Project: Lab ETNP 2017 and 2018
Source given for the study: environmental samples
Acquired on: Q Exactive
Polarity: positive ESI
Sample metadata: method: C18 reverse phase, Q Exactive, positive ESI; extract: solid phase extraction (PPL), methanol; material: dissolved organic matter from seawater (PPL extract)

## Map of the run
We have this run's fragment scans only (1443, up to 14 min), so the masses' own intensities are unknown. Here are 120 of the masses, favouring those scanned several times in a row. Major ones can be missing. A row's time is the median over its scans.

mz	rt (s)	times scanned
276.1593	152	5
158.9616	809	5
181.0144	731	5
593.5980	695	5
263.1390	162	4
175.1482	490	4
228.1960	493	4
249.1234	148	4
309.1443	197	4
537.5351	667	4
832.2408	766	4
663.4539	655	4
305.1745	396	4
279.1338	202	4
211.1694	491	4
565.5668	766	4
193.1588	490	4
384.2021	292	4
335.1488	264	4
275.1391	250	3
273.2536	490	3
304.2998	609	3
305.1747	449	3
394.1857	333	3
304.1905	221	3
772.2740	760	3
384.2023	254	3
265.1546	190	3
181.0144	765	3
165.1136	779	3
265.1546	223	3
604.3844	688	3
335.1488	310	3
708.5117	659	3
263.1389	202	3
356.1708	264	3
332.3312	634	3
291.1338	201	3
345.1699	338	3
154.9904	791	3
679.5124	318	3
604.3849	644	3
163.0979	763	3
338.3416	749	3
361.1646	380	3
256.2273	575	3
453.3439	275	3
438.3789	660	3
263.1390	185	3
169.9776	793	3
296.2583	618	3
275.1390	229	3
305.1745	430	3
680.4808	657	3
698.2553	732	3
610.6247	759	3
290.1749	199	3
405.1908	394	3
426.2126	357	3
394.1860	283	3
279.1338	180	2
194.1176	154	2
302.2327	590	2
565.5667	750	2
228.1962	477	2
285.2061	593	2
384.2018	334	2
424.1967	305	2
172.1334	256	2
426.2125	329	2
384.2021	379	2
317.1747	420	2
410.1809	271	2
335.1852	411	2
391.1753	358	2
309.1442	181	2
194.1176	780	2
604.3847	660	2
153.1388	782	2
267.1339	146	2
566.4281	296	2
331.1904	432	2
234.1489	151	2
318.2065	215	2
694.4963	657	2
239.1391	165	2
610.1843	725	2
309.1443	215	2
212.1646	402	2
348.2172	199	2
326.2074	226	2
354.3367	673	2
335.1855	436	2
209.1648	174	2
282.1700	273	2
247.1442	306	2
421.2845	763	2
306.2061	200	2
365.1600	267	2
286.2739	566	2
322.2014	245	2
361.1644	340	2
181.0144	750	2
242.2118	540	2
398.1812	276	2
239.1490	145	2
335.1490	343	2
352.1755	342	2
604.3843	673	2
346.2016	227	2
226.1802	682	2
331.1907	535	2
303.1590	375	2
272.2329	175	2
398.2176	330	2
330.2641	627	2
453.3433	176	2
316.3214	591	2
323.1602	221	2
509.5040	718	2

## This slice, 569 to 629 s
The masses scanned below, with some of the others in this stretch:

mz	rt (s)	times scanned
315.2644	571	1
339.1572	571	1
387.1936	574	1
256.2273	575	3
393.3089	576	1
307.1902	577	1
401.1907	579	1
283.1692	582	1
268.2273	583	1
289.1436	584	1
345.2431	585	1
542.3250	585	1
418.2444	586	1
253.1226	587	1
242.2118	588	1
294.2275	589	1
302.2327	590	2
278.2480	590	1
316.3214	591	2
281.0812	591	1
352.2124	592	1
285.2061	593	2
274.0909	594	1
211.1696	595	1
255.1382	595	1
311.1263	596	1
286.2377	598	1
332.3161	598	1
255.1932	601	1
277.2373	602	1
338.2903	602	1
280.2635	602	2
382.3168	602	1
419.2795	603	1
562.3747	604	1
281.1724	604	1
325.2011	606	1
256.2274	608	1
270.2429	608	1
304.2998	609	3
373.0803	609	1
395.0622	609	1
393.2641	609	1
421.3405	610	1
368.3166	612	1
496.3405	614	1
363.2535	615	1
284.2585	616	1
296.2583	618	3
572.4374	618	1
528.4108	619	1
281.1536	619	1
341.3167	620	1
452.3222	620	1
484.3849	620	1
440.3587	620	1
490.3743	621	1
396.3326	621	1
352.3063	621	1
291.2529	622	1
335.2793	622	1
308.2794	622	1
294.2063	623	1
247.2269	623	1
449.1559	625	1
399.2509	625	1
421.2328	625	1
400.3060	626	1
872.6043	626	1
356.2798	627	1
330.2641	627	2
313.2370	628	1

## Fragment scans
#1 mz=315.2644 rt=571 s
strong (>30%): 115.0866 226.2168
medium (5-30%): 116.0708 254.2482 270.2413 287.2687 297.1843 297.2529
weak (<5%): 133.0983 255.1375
Likely formula C17H34N2O3 ([M+H]+, ion C17H35N2O3+).
Fragment ions: 297.2529 C17H33N2O2+; 287.2687 C16H35N2O2+; 254.2482 C16H32NO+; 226.2168 C14H28NO+; 116.0708 C5H10NO2+; 115.0866 C5H11N2O+

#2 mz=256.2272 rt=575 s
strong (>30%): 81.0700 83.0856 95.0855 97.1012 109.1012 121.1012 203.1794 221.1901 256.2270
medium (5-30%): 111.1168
Composition C15H30NO2+; not identified further.
Fragment ions: 256.2270 C15H30NO2+ precursor; 221.1901 C15H25O+; 203.1794 C15H23+; 121.1012 C9H13+; 111.1168 C8H15+; 109.1012 C8H13+; 97.1012 C7H13+; 95.0855 C7H11+; 83.0856 C6H11+; 81.0700 C6H9+

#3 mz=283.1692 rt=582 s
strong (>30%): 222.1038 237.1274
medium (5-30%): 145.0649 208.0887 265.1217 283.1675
Composition C19H23O2+; not identified further.
Fragment ions: 283.1675 C19H23O2+ precursor; 237.1274 C17H17O+; 222.1038 C16H14O+•; 208.0887 C15H12O+•; 145.0649 C10H9O+

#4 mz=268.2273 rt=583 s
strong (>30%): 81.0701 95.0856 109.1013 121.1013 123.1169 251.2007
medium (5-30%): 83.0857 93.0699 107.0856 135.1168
Composition C16H30NO2+; not identified further.
Fragment ions: 251.2007 C16H27O2+; 135.1168 C10H15+; 123.1169 C9H15+; 121.1013 C9H13+; 109.1013 C8H13+; 107.0856 C8H11+; 95.0856 C7H11+; 93.0699 C7H9+; 83.0857 C6H11+; 81.0701 C6H9+

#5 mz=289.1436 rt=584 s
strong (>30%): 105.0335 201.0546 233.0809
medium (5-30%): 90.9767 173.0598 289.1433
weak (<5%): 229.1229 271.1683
Composition C17H21O4+; not identified further.
Fragment ions: 289.1433 C17H21O4+ precursor; 233.0809 C13H13O4+; 229.1229 C15H17O2+; 201.0546 C12H9O3+; 173.0598 C11H9O2+; 105.0335 C7H5O+

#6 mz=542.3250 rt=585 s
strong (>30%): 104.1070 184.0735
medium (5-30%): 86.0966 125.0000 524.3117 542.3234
Lipid: LPC 20:5 (C28H48NO7P, [M+H]+).
Fragment ions: 542.3234 C28H49NO7P+ precursor; 524.3117 C28H47NO6P+; 184.0735 C5H15NO4P+; 125.0000 C2H6O4P+; 104.1070 C5H14NO+; 86.0966 C5H12N+

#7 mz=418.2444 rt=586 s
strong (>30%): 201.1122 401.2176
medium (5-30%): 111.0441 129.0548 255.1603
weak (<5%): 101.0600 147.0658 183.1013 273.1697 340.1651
Composition C20H36NO8+; not identified further. Likely class: Carboxylic acids and derivatives.
Fragment ions: 401.2176 C20H33O8+; 201.1122 C10H17O4+; 129.0548 C6H9O3+; 111.0441 C6H7O2+; 101.0600 C5H9O2+

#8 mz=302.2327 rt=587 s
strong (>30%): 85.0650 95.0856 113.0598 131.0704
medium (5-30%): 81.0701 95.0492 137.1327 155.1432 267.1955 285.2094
Composition C16H32NO4+; not identified further.
Fragment ions: 267.1955 C16H27O3+; 155.1432 C10H19O+; 137.1327 C10H17+; 131.0704 C6H11O3+; 113.0598 C6H9O2+; 95.0856 C7H11+; 95.0492 C6H7O+; 85.0650 C5H9O+; 81.0701 C6H9+

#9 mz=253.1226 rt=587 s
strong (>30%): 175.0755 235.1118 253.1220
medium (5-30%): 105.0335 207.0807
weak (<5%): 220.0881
Likely formula C17H16O2 ([M+H]+, ion C17H17O2+).
Fragment ions: 253.1220 C17H17O2+ precursor; 235.1118 C17H15O+; 207.0807 C15H11O+; 175.0755 C11H11O2+; 105.0335 C7H5O+

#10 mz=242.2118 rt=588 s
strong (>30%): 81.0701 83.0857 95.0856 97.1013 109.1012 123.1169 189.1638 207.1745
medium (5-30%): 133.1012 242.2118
Composition C14H28NO2+; not identified further.
Fragment ions: 242.2118 C14H28NO2+ precursor; 207.1745 C14H23O+; 189.1638 C14H21+; 133.1012 C10H13+; 123.1169 C9H15+; 109.1012 C8H13+; 97.1013 C7H13+; 95.0856 C7H11+; 83.0857 C6H11+; 81.0701 C6H9+

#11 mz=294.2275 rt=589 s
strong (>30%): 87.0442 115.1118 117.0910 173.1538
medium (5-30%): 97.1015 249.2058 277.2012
Likely formula C14H28O5 ([M+NH4]+, ion C14H32NO5+).
Fragment ions: 277.2012 C14H29O5+; 249.2058 C13H29O4+; 173.1538 C10H21O2+; 117.0910 C6H13O2+; 115.1118 C7H15O+; 97.1015 C7H13+; 87.0442 C4H7O2+
Chance of each structure for C14H28O5 [M+NH4]+: 2-[2-(2-butoxypropoxy)propoxy]propyl formate, CCCCOC(C)COC(C)COC(C)COC=O: 9%; CCCCOCC(C)OCC(C)OCC(C)OC=O (in silico): 7%; CCCCOCCCOCCCOCCCOC=O (in silico): 3%; 2-[2-(2-butan-2-yloxypropoxy)propoxy]propyl formate, CCC(C)OC(C)COC(C)COC(C)COC=O: 3%; not listed: 78%

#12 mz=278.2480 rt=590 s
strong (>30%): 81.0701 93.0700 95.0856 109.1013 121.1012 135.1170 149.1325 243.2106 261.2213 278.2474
Composition C18H32NO+; not identified further.
Fragment ions: 278.2474 C18H32NO+ precursor; 261.2213 C18H29O+; 243.2106 C18H27+; 149.1325 C11H17+; 135.1170 C10H15+; 121.1012 C9H13+; 109.1013 C8H13+; 95.0856 C7H11+; 93.0700 C7H9+; 81.0701 C6H9+

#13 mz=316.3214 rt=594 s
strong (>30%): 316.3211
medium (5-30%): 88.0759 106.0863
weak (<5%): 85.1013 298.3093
Composition C19H42NO2+; not identified further.
Fragment ions: 316.3211 C19H42NO2+ precursor; 85.1013 C6H13+

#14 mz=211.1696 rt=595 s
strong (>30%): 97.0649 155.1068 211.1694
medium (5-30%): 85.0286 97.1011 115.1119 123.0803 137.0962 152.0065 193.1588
Composition C13H23O2+; not identified further.
Fragment ions: 211.1694 C13H23O2+ precursor; 193.1588 C13H21O+; 155.1068 C9H15O2+; 137.0962 C9H13O+; 123.0803 C8H11O+; 115.1119 C7H15O+; 97.1011 C7H13+; 97.0649 C6H9O+; 85.0286 C4H5O2+

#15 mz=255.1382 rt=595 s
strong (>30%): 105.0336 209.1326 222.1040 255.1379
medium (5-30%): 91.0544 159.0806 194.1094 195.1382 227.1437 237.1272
Composition C17H19O2+; not identified further.
Fragment ions: 255.1379 C17H19O2+ precursor; 237.1272 C17H17O+; 227.1437 C16H19O+; 222.1040 C16H14O+•; 209.1326 C16H17+; 194.1094 C15H14+•; 159.0806 C11H11O+; 105.0336 C7H5O+; 91.0544 C7H7+

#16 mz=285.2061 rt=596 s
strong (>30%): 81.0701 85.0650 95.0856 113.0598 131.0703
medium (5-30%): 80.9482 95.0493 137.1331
Composition C16H29O4+; not identified further.
Fragment ions: 137.1331 C10H17+; 131.0703 C6H11O3+; 113.0598 C6H9O2+; 95.0856 C7H11+; 95.0493 C6H7O+; 85.0650 C5H9O+; 81.0701 C6H9+

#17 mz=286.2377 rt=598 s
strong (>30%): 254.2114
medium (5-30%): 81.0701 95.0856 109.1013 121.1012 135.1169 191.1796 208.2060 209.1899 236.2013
Likely formula C16H31NO3 ([M+H]+, ion C16H32NO3+).
Fragment ions: 254.2114 C15H28NO2+; 236.2013 C15H26NO+; 209.1899 C14H25O+; 208.2060 C14H26N+; 191.1796 C14H23+; 135.1169 C10H15+; 121.1012 C9H13+; 109.1013 C8H13+; 95.0856 C7H11+; 81.0701 C6H9+

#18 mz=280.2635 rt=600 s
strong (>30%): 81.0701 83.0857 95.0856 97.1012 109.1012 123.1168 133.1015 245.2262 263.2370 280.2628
Composition C18H34NO+; not identified further. Likely class: Fatty Acyls.
Fragment ions: 280.2628 C18H34NO+ precursor; 263.2370 C18H31O+; 245.2262 C18H29+; 133.1015 C10H13+; 123.1168 C9H15+; 109.1012 C8H13+; 97.1012 C7H13+; 95.0856 C7H11+; 83.0857 C6H11+; 81.0701 C6H9+

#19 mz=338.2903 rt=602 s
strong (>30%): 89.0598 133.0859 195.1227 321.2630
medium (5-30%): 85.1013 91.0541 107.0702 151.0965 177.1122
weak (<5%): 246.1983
Likely formula C17H36O5 ([M+NH4]+, ion C17H40NO5+). Likely class: Organooxygen compounds.
Fragment ions: 321.2630 C17H37O5+; 195.1227 C8H19O5+; 151.0965 C6H15O4+; 107.0702 C4H11O3+; 91.0541 C7H7+; 85.1013 C6H13+
Chance of each structure for C17H36O5 [M+NH4]+: 2-[2-[2-(2-nonoxyethoxy)ethoxy]ethoxy]ethanol, CCCCCCCCCOCCOCCOCCOCCO: 34%; 2-[2-[2-[2-(7-methyloctoxy)ethoxy]ethoxy]ethoxy]ethanol, CC(C)CCCCCCOCCOCCOCCOCCO: 6%; not listed: 60%

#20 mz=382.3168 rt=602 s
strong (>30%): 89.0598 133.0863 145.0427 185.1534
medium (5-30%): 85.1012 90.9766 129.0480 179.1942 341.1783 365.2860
Likely formula C19H40O6 ([M+NH4]+, ion C19H44NO6+). Likely class: Organooxygen compounds.
Fragment ions: 185.1534 C11H21O2+; 133.0863 C6H13O3+; 89.0598 C4H9O2+; 85.1012 C6H13+
Chance of each structure for C19H40O6 [M+NH4]+: 3,6,9,12,15-Pentaoxatetracosan-1-ol, CCCCCCCCCOCCOCCOCCOCCOCCO: 31%; not listed: 69%

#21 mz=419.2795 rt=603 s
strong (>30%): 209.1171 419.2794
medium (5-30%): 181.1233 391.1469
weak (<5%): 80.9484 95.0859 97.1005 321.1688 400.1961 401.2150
Composition C25H39O5+; not identified further.
Fragment ions: 419.2794 C25H39O5+ precursor; 321.1688 C18H25O5+; 209.1171 C12H17O3+; 181.1233 C11H17O2+; 97.1005 C7H13+; 95.0859 C7H11+
Chance of each structure for C25H38O5 [M+H]+: smenopyrone, CCc1oc(C(C)C(O)C(C)C2=C(C)C(=O)C(C)C(C(C)CC)O2)c(C)c(=O)c1C: 42%; not listed: 58%

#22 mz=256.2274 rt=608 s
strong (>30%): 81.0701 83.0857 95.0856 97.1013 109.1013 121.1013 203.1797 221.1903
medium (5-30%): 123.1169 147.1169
Composition C15H30NO2+; not identified further.
Fragment ions: 221.1903 C15H25O+; 203.1797 C15H23+; 123.1169 C9H15+; 121.1013 C9H13+; 109.1013 C8H13+; 97.1013 C7H13+; 95.0856 C7H11+; 83.0857 C6H11+; 81.0701 C6H9+

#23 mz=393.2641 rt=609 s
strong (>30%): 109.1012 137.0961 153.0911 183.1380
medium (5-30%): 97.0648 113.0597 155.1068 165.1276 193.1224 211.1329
Composition C23H37O5+; not identified further.
Fragment ions: 211.1329 C12H19O3+; 193.1224 C12H17O2+; 183.1380 C11H19O2+; 165.1276 C11H17O+; 155.1068 C9H15O2+; 153.0911 C9H13O2+; 137.0961 C9H13O+; 113.0597 C6H9O2+; 109.1012 C8H13+; 97.0648 C6H9O+

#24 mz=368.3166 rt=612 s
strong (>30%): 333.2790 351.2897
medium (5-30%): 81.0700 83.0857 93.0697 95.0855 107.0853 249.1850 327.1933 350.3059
Composition C22H42NO3+; not identified further.
Fragment ions: 351.2897 C22H39O3+; 350.3059 C22H40NO2+; 333.2790 C22H37O2+; 107.0853 C8H11+; 95.0855 C7H11+; 93.0697 C7H9+; 83.0857 C6H11+; 81.0700 C6H9+

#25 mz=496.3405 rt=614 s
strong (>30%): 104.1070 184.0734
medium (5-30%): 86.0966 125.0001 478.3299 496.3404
lysophosphatidylcholine; LPC 16:0; C24H50NO7P; [M+H]+.
Fragment ions: 496.3404 C24H51NO7P+ precursor; 478.3299 C24H49NO6P+; 184.0734 C5H15NO4P+; 125.0001 C2H6O4P+; 104.1070 C5H14NO+; 86.0966 C5H12N+

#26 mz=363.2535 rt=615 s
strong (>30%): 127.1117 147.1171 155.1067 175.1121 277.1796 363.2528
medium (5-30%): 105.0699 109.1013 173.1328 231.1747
Composition C22H35O4+; not identified further.
Fragment ions: 363.2528 C22H35O4+ precursor; 277.1796 C17H25O3+; 231.1747 C16H23O+; 175.1121 C12H15O+; 173.1328 C13H17+; 155.1067 C9H15O2+; 147.1171 C11H15+; 127.1117 C8H15O+; 109.1013 C8H13+; 105.0699 C8H9+

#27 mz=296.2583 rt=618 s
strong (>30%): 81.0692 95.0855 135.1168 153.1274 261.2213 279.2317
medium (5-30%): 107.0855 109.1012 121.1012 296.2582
Composition C18H34NO2+; not identified further.
Fragment ions: 296.2582 C18H34NO2+ precursor; 279.2317 C18H31O2+; 261.2213 C18H29O+; 153.1274 C10H17O+; 135.1168 C10H15+; 121.1012 C9H13+; 109.1012 C8H13+; 107.0855 C8H11+; 95.0855 C7H11+; 81.0692 C6H9+

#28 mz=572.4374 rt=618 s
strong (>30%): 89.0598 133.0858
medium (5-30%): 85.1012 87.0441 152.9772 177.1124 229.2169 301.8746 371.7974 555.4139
Likely formula C28H58O10 ([M+NH4]+, ion C28H62NO10+). Likely class: Organooxygen compounds.
Fragment ions: 229.2169 C14H29O2+; 177.1124 C8H17O4+; 133.0858 C6H13O3+; 89.0598 C4H9O2+; 87.0441 C4H7O2+; 85.1012 C6H13+
Chance of each structure for C28H58O10 [M+NH4]+: CCCCCCCCCCOCCOCCOCCOCCOCCOCCOCCOCCOCCO: 48%; CC(C)CCCCCCCOCCOCCOCCOCCOCCOCCOCCOCCOCCO: 5%; not listed: 47%

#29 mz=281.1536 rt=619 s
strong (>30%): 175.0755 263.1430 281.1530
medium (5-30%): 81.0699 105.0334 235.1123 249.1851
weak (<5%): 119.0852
Likely formula C19H20O2 ([M+H]+, ion C19H21O2+).
Fragment ions: 281.1530 C19H21O2+ precursor; 263.1430 C19H19O+; 235.1123 C17H15O+; 175.0755 C11H11O2+; 105.0334 C7H5O+; 81.0699 C6H9+

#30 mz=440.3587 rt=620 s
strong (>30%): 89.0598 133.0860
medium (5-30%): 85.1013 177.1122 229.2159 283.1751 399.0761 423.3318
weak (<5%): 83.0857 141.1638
Likely formula C22H46O7 ([M+NH4]+, ion C22H50NO7+). Likely class: Organooxygen compounds.
Fragment ions: 423.3318 C22H47O7+; 283.1751 C12H27O7+; 229.2159 C14H29O2+; 177.1122 C8H17O4+; 133.0860 C6H13O3+; 89.0598 C4H9O2+; 85.1013 C6H13+
Chance of each structure for C22H46O7 [M+NH4]+: CCCCCCCCCCOCCOCCOCCOCCOCCOCCO: 45%; CC(C)CCCCCCCOCCOCCOCCOCCOCCOCCO: 6%; not listed: 49%

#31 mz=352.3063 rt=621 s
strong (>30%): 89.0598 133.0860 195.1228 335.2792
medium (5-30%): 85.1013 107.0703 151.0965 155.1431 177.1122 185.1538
Likely formula C18H38O5 ([M+NH4]+, ion C18H42NO5+). Likely class: Organooxygen compounds.
Fragment ions: 335.2792 C18H39O5+; 195.1228 C8H19O5+; 185.1538 C11H21O2+; 155.1431 C10H19O+; 151.0965 C6H15O4+; 107.0703 C4H11O3+; 85.1013 C6H13+
Chance of each structure for C18H38O5 [M+NH4]+: 2-[2-[2-(2-decoxyethoxy)ethoxy]ethoxy]ethanol, CCCCCCCCCCOCCOCCOCCOCCO: 37%; 2-[2-[2-[2-(8-methylnonoxy)ethoxy]ethoxy]ethoxy]ethanol, CC(C)CCCCCCCOCCOCCOCCOCCO: 5%; not listed: 58%

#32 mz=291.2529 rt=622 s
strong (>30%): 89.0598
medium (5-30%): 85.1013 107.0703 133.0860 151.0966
Composition C16H35O4+; not identified further. Likely class: Organooxygen compounds.
Fragment ions: 151.0966 C6H15O4+; 107.0703 C4H11O3+; 85.1013 C6H13+

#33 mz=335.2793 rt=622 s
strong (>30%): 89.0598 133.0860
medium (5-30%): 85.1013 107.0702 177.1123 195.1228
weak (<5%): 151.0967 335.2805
Appears at about the same time as scan 31, and together they fit one molecule, C18H38O5, as [M+NH4]+ there and [M+H]+ here. The ion is then C18H39O5+.
Fragment ions: 335.2805 C18H39O5+ precursor; 195.1228 C8H19O5+; 151.0967 C6H15O4+; 107.0702 C4H11O3+; 85.1013 C6H13+

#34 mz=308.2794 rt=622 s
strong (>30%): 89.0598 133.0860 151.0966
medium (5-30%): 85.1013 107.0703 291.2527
Tentatively 2-[2-(2-decoxyethoxy)ethoxy]ethanol, CCCCCCCCCCOCCOCCOCCO or a related isomer (C16H34O4, [M+NH4]+). Likely class: Organooxygen compounds.
Fragment ions: 291.2527 C16H35O4+; 151.0966 C6H15O4+; 107.0703 C4H11O3+; 85.1013 C6H13+

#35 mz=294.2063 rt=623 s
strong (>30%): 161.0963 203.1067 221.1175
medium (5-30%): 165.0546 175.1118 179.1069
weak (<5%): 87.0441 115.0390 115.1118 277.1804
Composition C17H28NO3+; not identified further.
Fragment ions: 221.1175 C13H17O3+; 179.1069 C11H15O2+; 175.1118 C12H15O+; 165.0546 C9H9O3+; 161.0963 C11H13O+; 115.1118 C7H15O+

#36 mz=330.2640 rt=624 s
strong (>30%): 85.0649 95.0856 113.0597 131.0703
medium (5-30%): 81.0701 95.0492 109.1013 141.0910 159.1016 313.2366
Composition C18H36NO4+; not identified further.
Fragment ions: 313.2366 C18H33O4+; 159.1016 C8H15O3+; 141.0910 C8H13O2+; 131.0703 C6H11O3+; 113.0597 C6H9O2+; 109.1013 C8H13+; 95.0856 C7H11+; 95.0492 C6H7O+; 85.0649 C5H9O+; 81.0701 C6H9+

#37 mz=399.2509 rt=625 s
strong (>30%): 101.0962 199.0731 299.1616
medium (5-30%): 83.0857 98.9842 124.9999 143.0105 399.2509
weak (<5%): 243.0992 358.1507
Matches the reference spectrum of Tri(butoxyethyl)phosphate. Formula C18H39O7P, ion [M+H]+, structure CCCCOCCOP(=O)(OCCOCCCC)OCCOCCCC. Compound class: Organic acids and derivatives > Organic phosphoric acids and derivatives.
Fragment ions: 399.2509 C18H40O7P+ precursor; 299.1616 C12H28O6P+ (*OP(=O)(OCCOCCCC)OCCOCCCC); 243.0992 C8H20O6P+; 199.0731 C6H16O5P+; 143.0105 C2H8O5P+; 124.9999 C2H6O4P+; 101.0962 C6H13O+ (*CCOCCCC); 98.9842 H4O4P+; 83.0857 C6H11+

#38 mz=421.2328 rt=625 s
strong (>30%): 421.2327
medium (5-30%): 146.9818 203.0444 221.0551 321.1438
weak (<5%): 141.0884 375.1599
Appears at about the same time as scan 37, and together they fit one molecule, C18H39O7P, as [M+H]+ there and [M+Na]+ here. The ion is then C18H39NaO7P+.
Fragment ions: 421.2327 C18H39NaO7P+ precursor; 321.1438 C12H27NaO6P+; 221.0551 C6H15NaO5P+; 203.0444 C6H13NaO4P+; 146.9818 C2H5NaO4P+; 141.0884 C6H14NaO2+
Chance of each structure for C18H39O7P [M+Na]+: Tri(butoxyethyl)phosphate, CCCCOCCOP(=O)(OCCOCCCC)OCCOCCCC: 17%; not listed: 83%

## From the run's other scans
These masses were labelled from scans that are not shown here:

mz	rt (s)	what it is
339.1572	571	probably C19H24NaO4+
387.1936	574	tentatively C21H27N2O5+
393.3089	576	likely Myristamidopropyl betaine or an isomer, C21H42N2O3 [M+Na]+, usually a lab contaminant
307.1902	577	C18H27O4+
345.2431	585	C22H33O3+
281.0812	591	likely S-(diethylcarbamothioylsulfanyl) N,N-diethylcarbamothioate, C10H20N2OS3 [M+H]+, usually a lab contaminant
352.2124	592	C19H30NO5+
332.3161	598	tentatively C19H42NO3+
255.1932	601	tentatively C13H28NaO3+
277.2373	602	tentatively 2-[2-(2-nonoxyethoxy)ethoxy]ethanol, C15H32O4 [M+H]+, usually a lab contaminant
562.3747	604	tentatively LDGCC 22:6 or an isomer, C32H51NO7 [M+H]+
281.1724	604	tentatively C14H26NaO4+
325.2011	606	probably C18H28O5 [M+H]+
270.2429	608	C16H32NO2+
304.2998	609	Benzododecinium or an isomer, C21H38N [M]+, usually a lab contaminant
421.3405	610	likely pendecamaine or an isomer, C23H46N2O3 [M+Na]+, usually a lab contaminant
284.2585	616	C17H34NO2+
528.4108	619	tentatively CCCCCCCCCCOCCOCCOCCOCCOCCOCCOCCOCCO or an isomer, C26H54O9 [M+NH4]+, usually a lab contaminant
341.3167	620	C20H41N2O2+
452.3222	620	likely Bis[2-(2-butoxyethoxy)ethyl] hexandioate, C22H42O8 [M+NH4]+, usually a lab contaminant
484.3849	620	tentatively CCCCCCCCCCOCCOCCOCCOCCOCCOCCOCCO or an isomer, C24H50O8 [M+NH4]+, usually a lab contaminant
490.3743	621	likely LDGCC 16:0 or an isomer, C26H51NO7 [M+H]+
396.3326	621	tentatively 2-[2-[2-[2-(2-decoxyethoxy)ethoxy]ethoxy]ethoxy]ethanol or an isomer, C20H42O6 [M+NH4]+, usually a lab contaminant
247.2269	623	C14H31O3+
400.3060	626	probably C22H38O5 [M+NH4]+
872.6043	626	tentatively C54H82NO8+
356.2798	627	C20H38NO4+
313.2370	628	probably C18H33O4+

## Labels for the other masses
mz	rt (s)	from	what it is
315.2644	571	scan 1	probably C17H34N2O3 [M+H]+
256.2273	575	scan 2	C15H30NO2+
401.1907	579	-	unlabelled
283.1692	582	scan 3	C19H23O2+
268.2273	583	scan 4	C16H30NO2+
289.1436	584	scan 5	C17H21O4+
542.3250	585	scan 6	LPC 20:5, C28H48NO7P [M+H]+
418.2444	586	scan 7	C20H36NO8+
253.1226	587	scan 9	probably C17H16O2 [M+H]+
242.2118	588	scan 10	C14H28NO2+
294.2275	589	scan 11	probably C14H28O5 [M+NH4]+
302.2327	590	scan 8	C16H32NO4+
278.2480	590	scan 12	C18H32NO+
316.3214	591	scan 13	C19H42NO2+
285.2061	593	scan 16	C16H29O4+
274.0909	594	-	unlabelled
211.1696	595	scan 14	C13H23O2+
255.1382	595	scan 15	C17H19O2+
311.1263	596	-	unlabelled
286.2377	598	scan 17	probably C16H31NO3 [M+H]+
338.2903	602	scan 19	probably C17H36O5 [M+NH4]+
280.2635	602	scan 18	C18H34NO+
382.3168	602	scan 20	probably C19H40O6 [M+NH4]+
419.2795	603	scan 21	C25H39O5+
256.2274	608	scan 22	C15H30NO2+
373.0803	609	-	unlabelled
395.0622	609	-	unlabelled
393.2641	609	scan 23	C23H37O5+
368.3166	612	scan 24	C22H42NO3+
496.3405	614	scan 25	LPC 16:0, C24H50NO7P [M+H]+
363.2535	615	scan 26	C22H35O4+
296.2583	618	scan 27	C18H34NO2+
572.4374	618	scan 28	probably C28H58O10 [M+NH4]+, in a PEG-type series, so probably a contaminant
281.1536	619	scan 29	probably C19H20O2 [M+H]+
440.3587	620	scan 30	probably C22H46O7 [M+NH4]+, in a PEG-type series, so probably a contaminant
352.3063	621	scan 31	probably C18H38O5 [M+NH4]+, in a PEG-type series, so probably a contaminant
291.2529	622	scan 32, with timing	probably [M+H]+ of the molecule that gives 308.2794 (tentatively 2-[2-(2-decoxyethoxy)ethoxy]ethanol or an isomer), usually a lab contaminant
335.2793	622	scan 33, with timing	probably [M+H]+ of the molecule that gives 352.3063 (C18H38O5), in a PEG-type series, so probably a contaminant
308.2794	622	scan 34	tentatively 2-[2-(2-decoxyethoxy)ethoxy]ethanol or an isomer, C16H34O4 [M+NH4]+, usually a lab contaminant
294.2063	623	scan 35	C17H28NO3+
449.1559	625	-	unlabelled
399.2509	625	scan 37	putatively Tri(butoxyethyl)phosphate, C18H39O7P [M+H]+, usually a lab contaminant
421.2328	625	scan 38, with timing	probably [M+Na]+ of the molecule that gives 399.2509 (putatively Tri(butoxyethyl)phosphate), usually a lab contaminant
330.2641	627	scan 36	C18H36NO4+

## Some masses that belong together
- At 621 s, 2 masses probably come from one molecule, C18H38O5, in a PEG-type series, so probably a contaminant: 352.3063 [M+NH4]+ and 335.2793 [M+H]+.
- At 622 s, 2 masses probably come from one molecule, tentatively 2-[2-(2-decoxyethoxy)ethoxy]ethanol or an isomer (C16H34O4), usually a lab contaminant: 308.2794 [M+NH4]+ and 291.2529 [M+H]+.
- At 625 s, 2 masses probably come from one molecule, putatively Tri(butoxyethyl)phosphate (C18H39O7P), usually a lab contaminant: 399.2509 [M+H]+ and 421.2328 [M+Na]+.